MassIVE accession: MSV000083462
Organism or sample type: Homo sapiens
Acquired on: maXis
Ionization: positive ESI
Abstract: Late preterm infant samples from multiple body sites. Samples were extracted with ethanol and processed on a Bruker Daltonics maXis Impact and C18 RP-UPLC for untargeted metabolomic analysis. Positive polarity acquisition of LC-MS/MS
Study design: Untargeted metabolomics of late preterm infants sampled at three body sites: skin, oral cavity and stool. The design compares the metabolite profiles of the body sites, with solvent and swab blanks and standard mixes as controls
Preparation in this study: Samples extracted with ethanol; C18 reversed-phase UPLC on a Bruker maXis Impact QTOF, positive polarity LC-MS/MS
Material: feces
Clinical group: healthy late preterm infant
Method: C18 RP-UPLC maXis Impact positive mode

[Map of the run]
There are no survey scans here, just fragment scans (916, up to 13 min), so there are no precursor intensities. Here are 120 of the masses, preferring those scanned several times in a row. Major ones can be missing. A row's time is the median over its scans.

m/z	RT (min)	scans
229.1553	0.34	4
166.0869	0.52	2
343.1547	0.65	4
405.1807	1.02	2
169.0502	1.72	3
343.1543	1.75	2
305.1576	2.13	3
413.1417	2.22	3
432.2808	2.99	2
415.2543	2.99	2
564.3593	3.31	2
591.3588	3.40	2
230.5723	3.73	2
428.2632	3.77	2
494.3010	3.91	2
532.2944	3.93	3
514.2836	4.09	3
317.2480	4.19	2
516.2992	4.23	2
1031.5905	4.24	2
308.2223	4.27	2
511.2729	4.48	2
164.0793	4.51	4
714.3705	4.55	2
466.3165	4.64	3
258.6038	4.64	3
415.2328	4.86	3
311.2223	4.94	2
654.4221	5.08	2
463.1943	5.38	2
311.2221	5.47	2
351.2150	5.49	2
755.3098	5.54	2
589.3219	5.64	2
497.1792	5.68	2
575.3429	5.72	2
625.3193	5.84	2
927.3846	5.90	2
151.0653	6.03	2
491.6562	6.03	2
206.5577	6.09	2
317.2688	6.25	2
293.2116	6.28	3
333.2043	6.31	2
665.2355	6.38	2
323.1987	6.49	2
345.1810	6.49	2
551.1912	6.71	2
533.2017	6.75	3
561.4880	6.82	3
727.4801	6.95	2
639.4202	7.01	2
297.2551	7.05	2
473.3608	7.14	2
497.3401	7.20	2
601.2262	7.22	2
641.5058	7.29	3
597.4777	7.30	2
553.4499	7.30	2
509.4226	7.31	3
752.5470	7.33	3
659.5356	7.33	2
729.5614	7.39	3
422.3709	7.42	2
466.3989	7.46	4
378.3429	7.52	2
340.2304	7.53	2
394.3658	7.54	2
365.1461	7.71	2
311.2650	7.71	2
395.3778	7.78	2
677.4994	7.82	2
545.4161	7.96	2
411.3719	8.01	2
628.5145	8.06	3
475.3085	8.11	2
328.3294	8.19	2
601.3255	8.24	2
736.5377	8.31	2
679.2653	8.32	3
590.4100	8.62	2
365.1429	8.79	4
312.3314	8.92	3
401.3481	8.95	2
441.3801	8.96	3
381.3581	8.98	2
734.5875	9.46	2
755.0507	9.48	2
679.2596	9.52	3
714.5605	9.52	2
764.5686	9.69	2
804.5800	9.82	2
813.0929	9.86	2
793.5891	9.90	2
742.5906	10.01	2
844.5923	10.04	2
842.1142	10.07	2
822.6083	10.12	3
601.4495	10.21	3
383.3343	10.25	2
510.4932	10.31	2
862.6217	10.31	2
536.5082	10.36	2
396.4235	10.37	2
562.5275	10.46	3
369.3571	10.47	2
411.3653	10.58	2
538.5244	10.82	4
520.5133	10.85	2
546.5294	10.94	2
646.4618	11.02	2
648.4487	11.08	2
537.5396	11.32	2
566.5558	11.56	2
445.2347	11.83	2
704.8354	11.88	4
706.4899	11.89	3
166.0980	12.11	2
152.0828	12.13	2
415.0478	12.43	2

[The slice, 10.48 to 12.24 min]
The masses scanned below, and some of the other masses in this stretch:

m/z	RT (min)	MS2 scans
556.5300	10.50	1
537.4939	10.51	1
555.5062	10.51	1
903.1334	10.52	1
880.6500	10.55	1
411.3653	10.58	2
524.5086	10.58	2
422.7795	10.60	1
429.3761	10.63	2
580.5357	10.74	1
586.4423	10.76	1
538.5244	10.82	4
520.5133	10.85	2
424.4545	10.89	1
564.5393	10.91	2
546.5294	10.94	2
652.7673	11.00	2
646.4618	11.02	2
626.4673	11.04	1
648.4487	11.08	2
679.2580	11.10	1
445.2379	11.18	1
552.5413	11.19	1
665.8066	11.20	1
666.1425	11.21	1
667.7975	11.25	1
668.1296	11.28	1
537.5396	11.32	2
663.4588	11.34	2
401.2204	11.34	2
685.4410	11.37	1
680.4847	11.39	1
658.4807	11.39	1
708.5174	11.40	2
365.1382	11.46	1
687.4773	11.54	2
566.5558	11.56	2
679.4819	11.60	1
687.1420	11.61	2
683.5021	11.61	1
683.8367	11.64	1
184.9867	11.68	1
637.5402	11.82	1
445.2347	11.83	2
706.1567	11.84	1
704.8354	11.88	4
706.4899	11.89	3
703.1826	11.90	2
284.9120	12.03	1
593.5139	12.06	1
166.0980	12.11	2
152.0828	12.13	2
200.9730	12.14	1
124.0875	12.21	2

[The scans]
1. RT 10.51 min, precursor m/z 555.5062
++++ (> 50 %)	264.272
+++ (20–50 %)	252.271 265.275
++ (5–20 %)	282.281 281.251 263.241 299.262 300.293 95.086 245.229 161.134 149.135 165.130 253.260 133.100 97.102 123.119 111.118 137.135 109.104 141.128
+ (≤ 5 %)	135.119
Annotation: By mass alone: 141.128 C9H17O+, 97.102 C7H13+, 95.086 C7H11+.

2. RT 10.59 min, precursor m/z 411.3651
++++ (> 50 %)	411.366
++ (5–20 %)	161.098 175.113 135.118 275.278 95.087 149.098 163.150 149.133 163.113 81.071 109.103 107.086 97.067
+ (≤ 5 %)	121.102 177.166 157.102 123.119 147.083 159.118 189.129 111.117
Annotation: Ion formula C29H47O+; adduct and structure open. Class: Steroids and steroid derivatives.
Structure candidates for C29H46O [M+H]+, most likely first:
Stigmasta-4,6-dien-3-one, CCC(CCC(C)C1CCC2C3C=CC4=CC(=O)CCC4(C)C3CCC12C)C(C)C 36%
Stigmasta-3,5-dien-7-one, CCC(CCC(C)C1CCC2C3C(=O)C=C4C=CCCC4(C)C3CCC12C)C(C)C 6%
other 58%
Fragment ions:
81.071 = C6H9+
107.086 = C8H11+
111.117 = C8H15+
121.102 = C9H13+
135.118 = C10H15+
149.133 = C11H17+
157.102 = C12H13+
159.118 = C12H15+
163.113 = C11H15O+
163.150 = C12H19+
175.113 = C12H15O+
411.366 = precursor

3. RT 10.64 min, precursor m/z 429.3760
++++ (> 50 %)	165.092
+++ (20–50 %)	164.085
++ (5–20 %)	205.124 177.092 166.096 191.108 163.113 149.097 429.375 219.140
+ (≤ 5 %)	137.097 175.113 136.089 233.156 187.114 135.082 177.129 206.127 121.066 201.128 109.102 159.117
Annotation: Ion C29H49O2+, likely [M+H]+ of C29H48O2; structure open. Class: Prenol lipids.
Fragment ions:
137.097 = C9H13O+
149.097 = C10H13O+
163.113 = C11H15O+
165.092 = C10H13O2+
177.092 = C11H13O2+
191.108 = C12H15O2+
205.124 = C13H17O2+
219.140 = C14H19O2+
429.375 = precursor

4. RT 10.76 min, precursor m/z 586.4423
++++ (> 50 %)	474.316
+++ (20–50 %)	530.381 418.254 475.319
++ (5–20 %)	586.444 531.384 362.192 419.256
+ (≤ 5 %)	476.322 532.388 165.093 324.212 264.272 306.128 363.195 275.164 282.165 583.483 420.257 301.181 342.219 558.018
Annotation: Ion C36H61NO3P+, likely [M+H]+ of C36H60NO3P; structure open. Class: Benzene and substituted derivatives.
Structure candidates for C36H60NO3P [M+H]+, most likely first:
CCCCN(CCCC)P(=O)(Oc1ccc(C(C)(C)C)cc1C(C)(C)C)Oc1ccc(C(C)(C)C)cc1C(C)(C)C (in silico) 11%
CC(C)(C)c1cc(C(C)(C)C)c(OP(N)(=O)Oc2c(C(C)(C)C)cc(C(C)(C)C)cc2C(C)(C)C)c(C(C)(C)C)c1 (in silico) 3%
other 86%
Fragment ions:
418.254 = C24H37NO3P+ (loss of C12H24)
474.316 = C28H45NO3P+ (loss of C8H16)
586.444 = precursor

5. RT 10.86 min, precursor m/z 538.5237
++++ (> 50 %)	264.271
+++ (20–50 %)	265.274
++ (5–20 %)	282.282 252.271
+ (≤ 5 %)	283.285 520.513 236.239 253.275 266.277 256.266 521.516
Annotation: Probably Cer 34:1;O2, C34H67NO3, as [M+H]+.
Fragment ions:
252.271 = C17H34N+
264.271 = C18H34N+
282.282 = C18H36NO+

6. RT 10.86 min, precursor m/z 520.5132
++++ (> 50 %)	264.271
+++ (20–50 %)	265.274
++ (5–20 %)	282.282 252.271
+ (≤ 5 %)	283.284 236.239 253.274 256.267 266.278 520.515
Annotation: Comes out with scan 5, and together they fit one molecule, C34H67NO3, as [M+H]+ there and [M+H-H2O]+ here. Probably Cer 34:1;O2, C34H67NO3, as [M+H-H2O]+.
Fragment ions:
264.271 = C18H34N+
282.282 = C18H36NO+
520.515 = precursor

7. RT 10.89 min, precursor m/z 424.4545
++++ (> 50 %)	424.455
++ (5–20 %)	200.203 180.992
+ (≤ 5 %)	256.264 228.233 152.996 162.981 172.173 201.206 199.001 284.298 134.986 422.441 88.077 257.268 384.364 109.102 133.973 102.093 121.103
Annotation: Tentative composition C28H58NO+. A better scan would help confirm this.

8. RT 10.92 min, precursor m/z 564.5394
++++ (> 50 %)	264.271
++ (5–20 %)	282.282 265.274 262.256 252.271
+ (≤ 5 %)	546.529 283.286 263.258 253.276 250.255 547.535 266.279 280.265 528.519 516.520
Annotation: Ion C36H70NO3+, likely [M+H]+ of C36H69NO3; structure open. Class: Sphingolipids.
Fragment ions:
264.271 = C18H34N+
282.282 = C18H36NO+

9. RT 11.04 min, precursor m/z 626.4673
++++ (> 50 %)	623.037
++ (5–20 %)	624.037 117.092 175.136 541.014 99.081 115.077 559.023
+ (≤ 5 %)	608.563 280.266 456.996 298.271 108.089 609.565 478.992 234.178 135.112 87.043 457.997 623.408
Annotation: By mass alone: 117.092 C6H13O2+, 99.081 C6H11O+.

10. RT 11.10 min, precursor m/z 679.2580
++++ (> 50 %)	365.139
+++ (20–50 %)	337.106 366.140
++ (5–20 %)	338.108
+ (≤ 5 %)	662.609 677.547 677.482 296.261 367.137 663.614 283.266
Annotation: Formula candidates: C31H44NaO15+, score 0.54. Top candidate: [M+Na]+ of C31H44O15.

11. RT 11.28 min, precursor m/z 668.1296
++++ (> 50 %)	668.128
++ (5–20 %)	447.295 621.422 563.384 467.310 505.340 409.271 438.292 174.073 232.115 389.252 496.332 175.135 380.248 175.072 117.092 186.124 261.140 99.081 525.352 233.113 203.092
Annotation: By mass alone: 99.081 C6H11O+.

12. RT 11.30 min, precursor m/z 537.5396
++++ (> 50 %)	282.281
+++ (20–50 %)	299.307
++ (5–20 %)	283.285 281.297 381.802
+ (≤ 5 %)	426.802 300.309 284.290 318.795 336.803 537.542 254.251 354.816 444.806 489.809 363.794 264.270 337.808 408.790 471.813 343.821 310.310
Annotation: [M+H]+ of C34H68N2O2; a weak lead is N-[2-(hexadecanoylamino)ethyl]hexadecanamide, CCCCCCCCCCCCCCCC(=O)NCCNC(=O)CCCCCCCCCCCCCCC or something close to it. Class: Fatty Acyls.
Fragment ions:
281.297 = C18H37N2+
282.281 = C18H36NO+
299.307 = C18H39N2O+
537.542 = precursor

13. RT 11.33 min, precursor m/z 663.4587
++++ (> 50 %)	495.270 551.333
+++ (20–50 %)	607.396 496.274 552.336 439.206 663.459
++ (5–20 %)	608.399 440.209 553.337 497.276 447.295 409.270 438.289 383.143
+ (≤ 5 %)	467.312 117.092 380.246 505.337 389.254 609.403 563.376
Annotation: Tris(2,4-di-tert-butylphenyl)phosphate, C42H63O4P, [M+H]+, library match (level 2). SMILES C(C)(C)(C)c1ccc(OP(=O)(Oc2ccc(C(C)(C)C)cc2C(C)(C)C)Oc2ccc(C(C)(C)C)cc2C(C)(C)C)c(C(C)(C)C)c1. Belongs to Organic acids and derivatives / Organic phosphoric acids and derivatives.
Fragment ions:
383.143 = C22H24O4P+
439.206 = C26H32O4P+
495.270 = C30H40O4P+ (loss of C12H24)
551.333 = C34H48O4P+ (loss of C8H16)
607.396 = C38H56O4P+ (loss of C4H8)
663.459 = precursor

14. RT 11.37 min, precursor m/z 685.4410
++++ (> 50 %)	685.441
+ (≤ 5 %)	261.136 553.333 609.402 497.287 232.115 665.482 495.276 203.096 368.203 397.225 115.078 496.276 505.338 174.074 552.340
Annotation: Elutes with scan 13, and together they fit one molecule, C42H63O4P, as [M+H]+ there and [M+Na]+ here. The ion is then C42H63NaO4P+.

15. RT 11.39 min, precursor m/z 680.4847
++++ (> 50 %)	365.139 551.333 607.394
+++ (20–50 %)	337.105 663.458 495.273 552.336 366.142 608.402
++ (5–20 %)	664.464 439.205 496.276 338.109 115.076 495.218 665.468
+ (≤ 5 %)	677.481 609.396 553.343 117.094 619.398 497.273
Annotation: Elutes with scan 13, and together they fit one molecule, C42H63O4P, as [M+H]+ there and [M+NH4]+ here. So this ion is probably C42H67NO4P+.
Fragment ions:
439.205 = C26H32O4P+
551.333 = C34H48O4P+ (loss of C8H19N)
607.394 = C38H56O4P+ (loss of C4H11N)
608.402 = C38H57O4P+•
663.458 = C42H64O4P+ (loss of NH3)

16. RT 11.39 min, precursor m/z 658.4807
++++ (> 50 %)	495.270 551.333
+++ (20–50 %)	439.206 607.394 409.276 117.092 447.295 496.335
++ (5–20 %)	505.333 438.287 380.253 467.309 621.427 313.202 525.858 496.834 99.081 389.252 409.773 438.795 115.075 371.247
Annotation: By mass alone: 117.092 C6H13O2+, 99.081 C6H11O+.

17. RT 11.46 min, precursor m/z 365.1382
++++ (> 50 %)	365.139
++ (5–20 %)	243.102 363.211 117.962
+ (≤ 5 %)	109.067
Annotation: Tentative composition C20H22NaO5+. A better scan would help confirm this.

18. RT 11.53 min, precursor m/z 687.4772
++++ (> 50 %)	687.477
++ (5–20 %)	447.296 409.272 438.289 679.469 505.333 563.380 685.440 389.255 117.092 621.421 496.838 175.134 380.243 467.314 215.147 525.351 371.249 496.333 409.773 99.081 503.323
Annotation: By mass alone: 117.092 C6H13O2+, 99.081 C6H11O+.

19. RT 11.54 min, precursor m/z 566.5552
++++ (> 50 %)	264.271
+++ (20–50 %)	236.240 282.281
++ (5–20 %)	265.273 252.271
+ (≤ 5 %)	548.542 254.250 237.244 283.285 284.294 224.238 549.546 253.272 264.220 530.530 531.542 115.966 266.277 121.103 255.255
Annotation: Probably Cer 36:1;O2, C36H71NO3, as [M+H]+.
Fragment ions:
252.271 = C17H34N+
254.250 = C16H32NO+
264.271 = C18H34N+
282.281 = C18H36NO+
548.542 = C36H70NO2+ (loss of H2O)

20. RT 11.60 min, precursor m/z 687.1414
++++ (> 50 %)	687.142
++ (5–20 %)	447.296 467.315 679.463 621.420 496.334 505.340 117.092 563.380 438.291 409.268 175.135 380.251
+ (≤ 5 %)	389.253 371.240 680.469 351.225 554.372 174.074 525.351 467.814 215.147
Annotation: By mass alone: 117.092 C6H13O2+.

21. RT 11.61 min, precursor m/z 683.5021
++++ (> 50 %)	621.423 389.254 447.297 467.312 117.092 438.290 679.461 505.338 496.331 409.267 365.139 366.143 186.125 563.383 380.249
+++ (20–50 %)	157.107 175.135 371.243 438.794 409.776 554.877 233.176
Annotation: By mass alone: 117.092 C6H13O2+.

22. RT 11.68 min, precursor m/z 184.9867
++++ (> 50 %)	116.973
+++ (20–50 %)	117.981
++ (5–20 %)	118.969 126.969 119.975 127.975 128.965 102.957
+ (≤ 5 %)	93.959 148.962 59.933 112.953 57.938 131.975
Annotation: Reads as inorganic or metal-containing ion.

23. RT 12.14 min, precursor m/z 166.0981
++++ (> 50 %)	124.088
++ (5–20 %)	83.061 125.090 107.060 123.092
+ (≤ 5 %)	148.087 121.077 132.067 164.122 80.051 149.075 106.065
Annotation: Ion C8H12N3O+, likely [M+H]+ of C8H11N3O; structure open. Class: Organonitrogen compounds.
Structure candidates for C8H11N3O [M+H]+, most likely first:
N-(4,6-dimethylpyrimidin-2-yl)acetamide, CC(=O)Nc1nc(C)cc(C)n1 5%
N-(2,5-dimethylpyrimidin-4-yl)acetamide, CC(=O)Nc1nc(C)ncc1C (in silico) 5%
other 90%
Fragment ions:
83.061 = C4H7N2+ (loss of C4H5NO)
107.060 = C6H7N2+ (loss of C2H5NO)
123.092 = C7H11N2+ (loss of HNCO)
124.088 = C6H10N3+ (loss of C2H2O)

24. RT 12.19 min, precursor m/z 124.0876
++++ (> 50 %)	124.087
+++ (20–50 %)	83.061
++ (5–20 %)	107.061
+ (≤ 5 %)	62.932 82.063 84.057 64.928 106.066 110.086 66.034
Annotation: Ion formula C6H10N3+; adduct and structure open. Class: Diazines.
Fragment ions:
66.034 = C4H4N+ (loss of C2H6N2)
83.061 = C4H7N2+ (loss of C2H3N)
107.061 = C6H7N2+ (loss of NH3)
124.087 = precursor

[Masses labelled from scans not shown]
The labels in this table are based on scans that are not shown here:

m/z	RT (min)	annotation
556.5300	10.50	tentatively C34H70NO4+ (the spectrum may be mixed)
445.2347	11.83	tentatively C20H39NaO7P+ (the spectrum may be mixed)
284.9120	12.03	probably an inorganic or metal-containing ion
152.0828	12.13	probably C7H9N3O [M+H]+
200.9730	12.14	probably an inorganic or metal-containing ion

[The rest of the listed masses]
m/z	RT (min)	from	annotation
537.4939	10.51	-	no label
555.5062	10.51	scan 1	no label
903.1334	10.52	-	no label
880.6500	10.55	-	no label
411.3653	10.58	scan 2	C29H47O+
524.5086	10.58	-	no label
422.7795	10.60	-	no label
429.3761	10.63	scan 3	probably C29H48O2 [M+H]+
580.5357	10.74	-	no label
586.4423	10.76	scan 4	probably C36H60NO3P [M+H]+
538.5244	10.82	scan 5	likely Cer 34:1;O2, C34H67NO3 [M+H]+
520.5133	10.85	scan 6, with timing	probably [M+H-H2O]+ of the molecule that gives 538.5244 (likely Cer 34:1;O2)
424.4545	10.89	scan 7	tentatively C28H58NO+
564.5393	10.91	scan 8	probably C36H69NO3 [M+H]+
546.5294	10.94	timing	probably [M+H-H2O]+ of the molecule that gives 564.5393 (C36H69NO3)
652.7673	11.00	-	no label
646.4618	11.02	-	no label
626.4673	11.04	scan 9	no label
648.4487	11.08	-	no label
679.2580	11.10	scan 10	no label
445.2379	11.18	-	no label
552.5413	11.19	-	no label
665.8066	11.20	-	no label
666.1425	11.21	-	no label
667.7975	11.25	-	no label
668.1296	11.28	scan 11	no label
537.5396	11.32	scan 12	tentatively N-[2-(hexadecanoylamino)ethyl]hexadecanamide or an isomer, C34H68N2O2 [M+H]+, usually a lab contaminant
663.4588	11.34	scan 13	putatively Tris(2,4-di-tert-butylphenyl)phosphate, C42H63O4P [M+H]+, usually a lab contaminant
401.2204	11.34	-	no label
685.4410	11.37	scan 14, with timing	probably [M+Na]+ of the molecule that gives 663.4588 (putatively Tris(2,4-di-tert-butylphenyl)phosphate), usually a lab contaminant
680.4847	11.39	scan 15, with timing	probably [M+NH4]+ of the molecule that gives 663.4588 (putatively Tris(2,4-di-tert-butylphenyl)phosphate), usually a lab contaminant
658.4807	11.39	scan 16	no label
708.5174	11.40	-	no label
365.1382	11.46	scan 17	tentatively C20H22NaO5+
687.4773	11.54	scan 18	no label
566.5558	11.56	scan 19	likely Cer 36:1;O2, C36H71NO3 [M+H]+
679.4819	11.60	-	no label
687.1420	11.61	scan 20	no label
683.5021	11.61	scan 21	no label
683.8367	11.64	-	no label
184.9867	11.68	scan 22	probably an inorganic or metal-containing ion
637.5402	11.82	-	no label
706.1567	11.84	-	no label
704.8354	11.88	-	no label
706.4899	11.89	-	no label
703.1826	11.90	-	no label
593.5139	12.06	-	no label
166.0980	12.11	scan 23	probably C8H11N3O [M+H]+
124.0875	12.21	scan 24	C6H10N3+

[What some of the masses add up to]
- At 10.82 min, 2 masses probably come from one molecule, likely Cer 34:1;O2 (C34H67NO3): 538.5244 [M+H]+ and 520.5133 [M+H-H2O]+.
- At 10.91 min, 2 masses probably come from one molecule, C36H69NO3: 564.5393 [M+H]+ and 546.5294 [M+H-H2O]+.
- At 11.34 min, 3 masses probably come from one molecule, putatively Tris(2,4-di-tert-butylphenyl)phosphate (C42H63O4P), usually a lab contaminant: 663.4588 [M+H]+, 685.4410 [M+Na]+ and 680.4847 [M+NH4]+.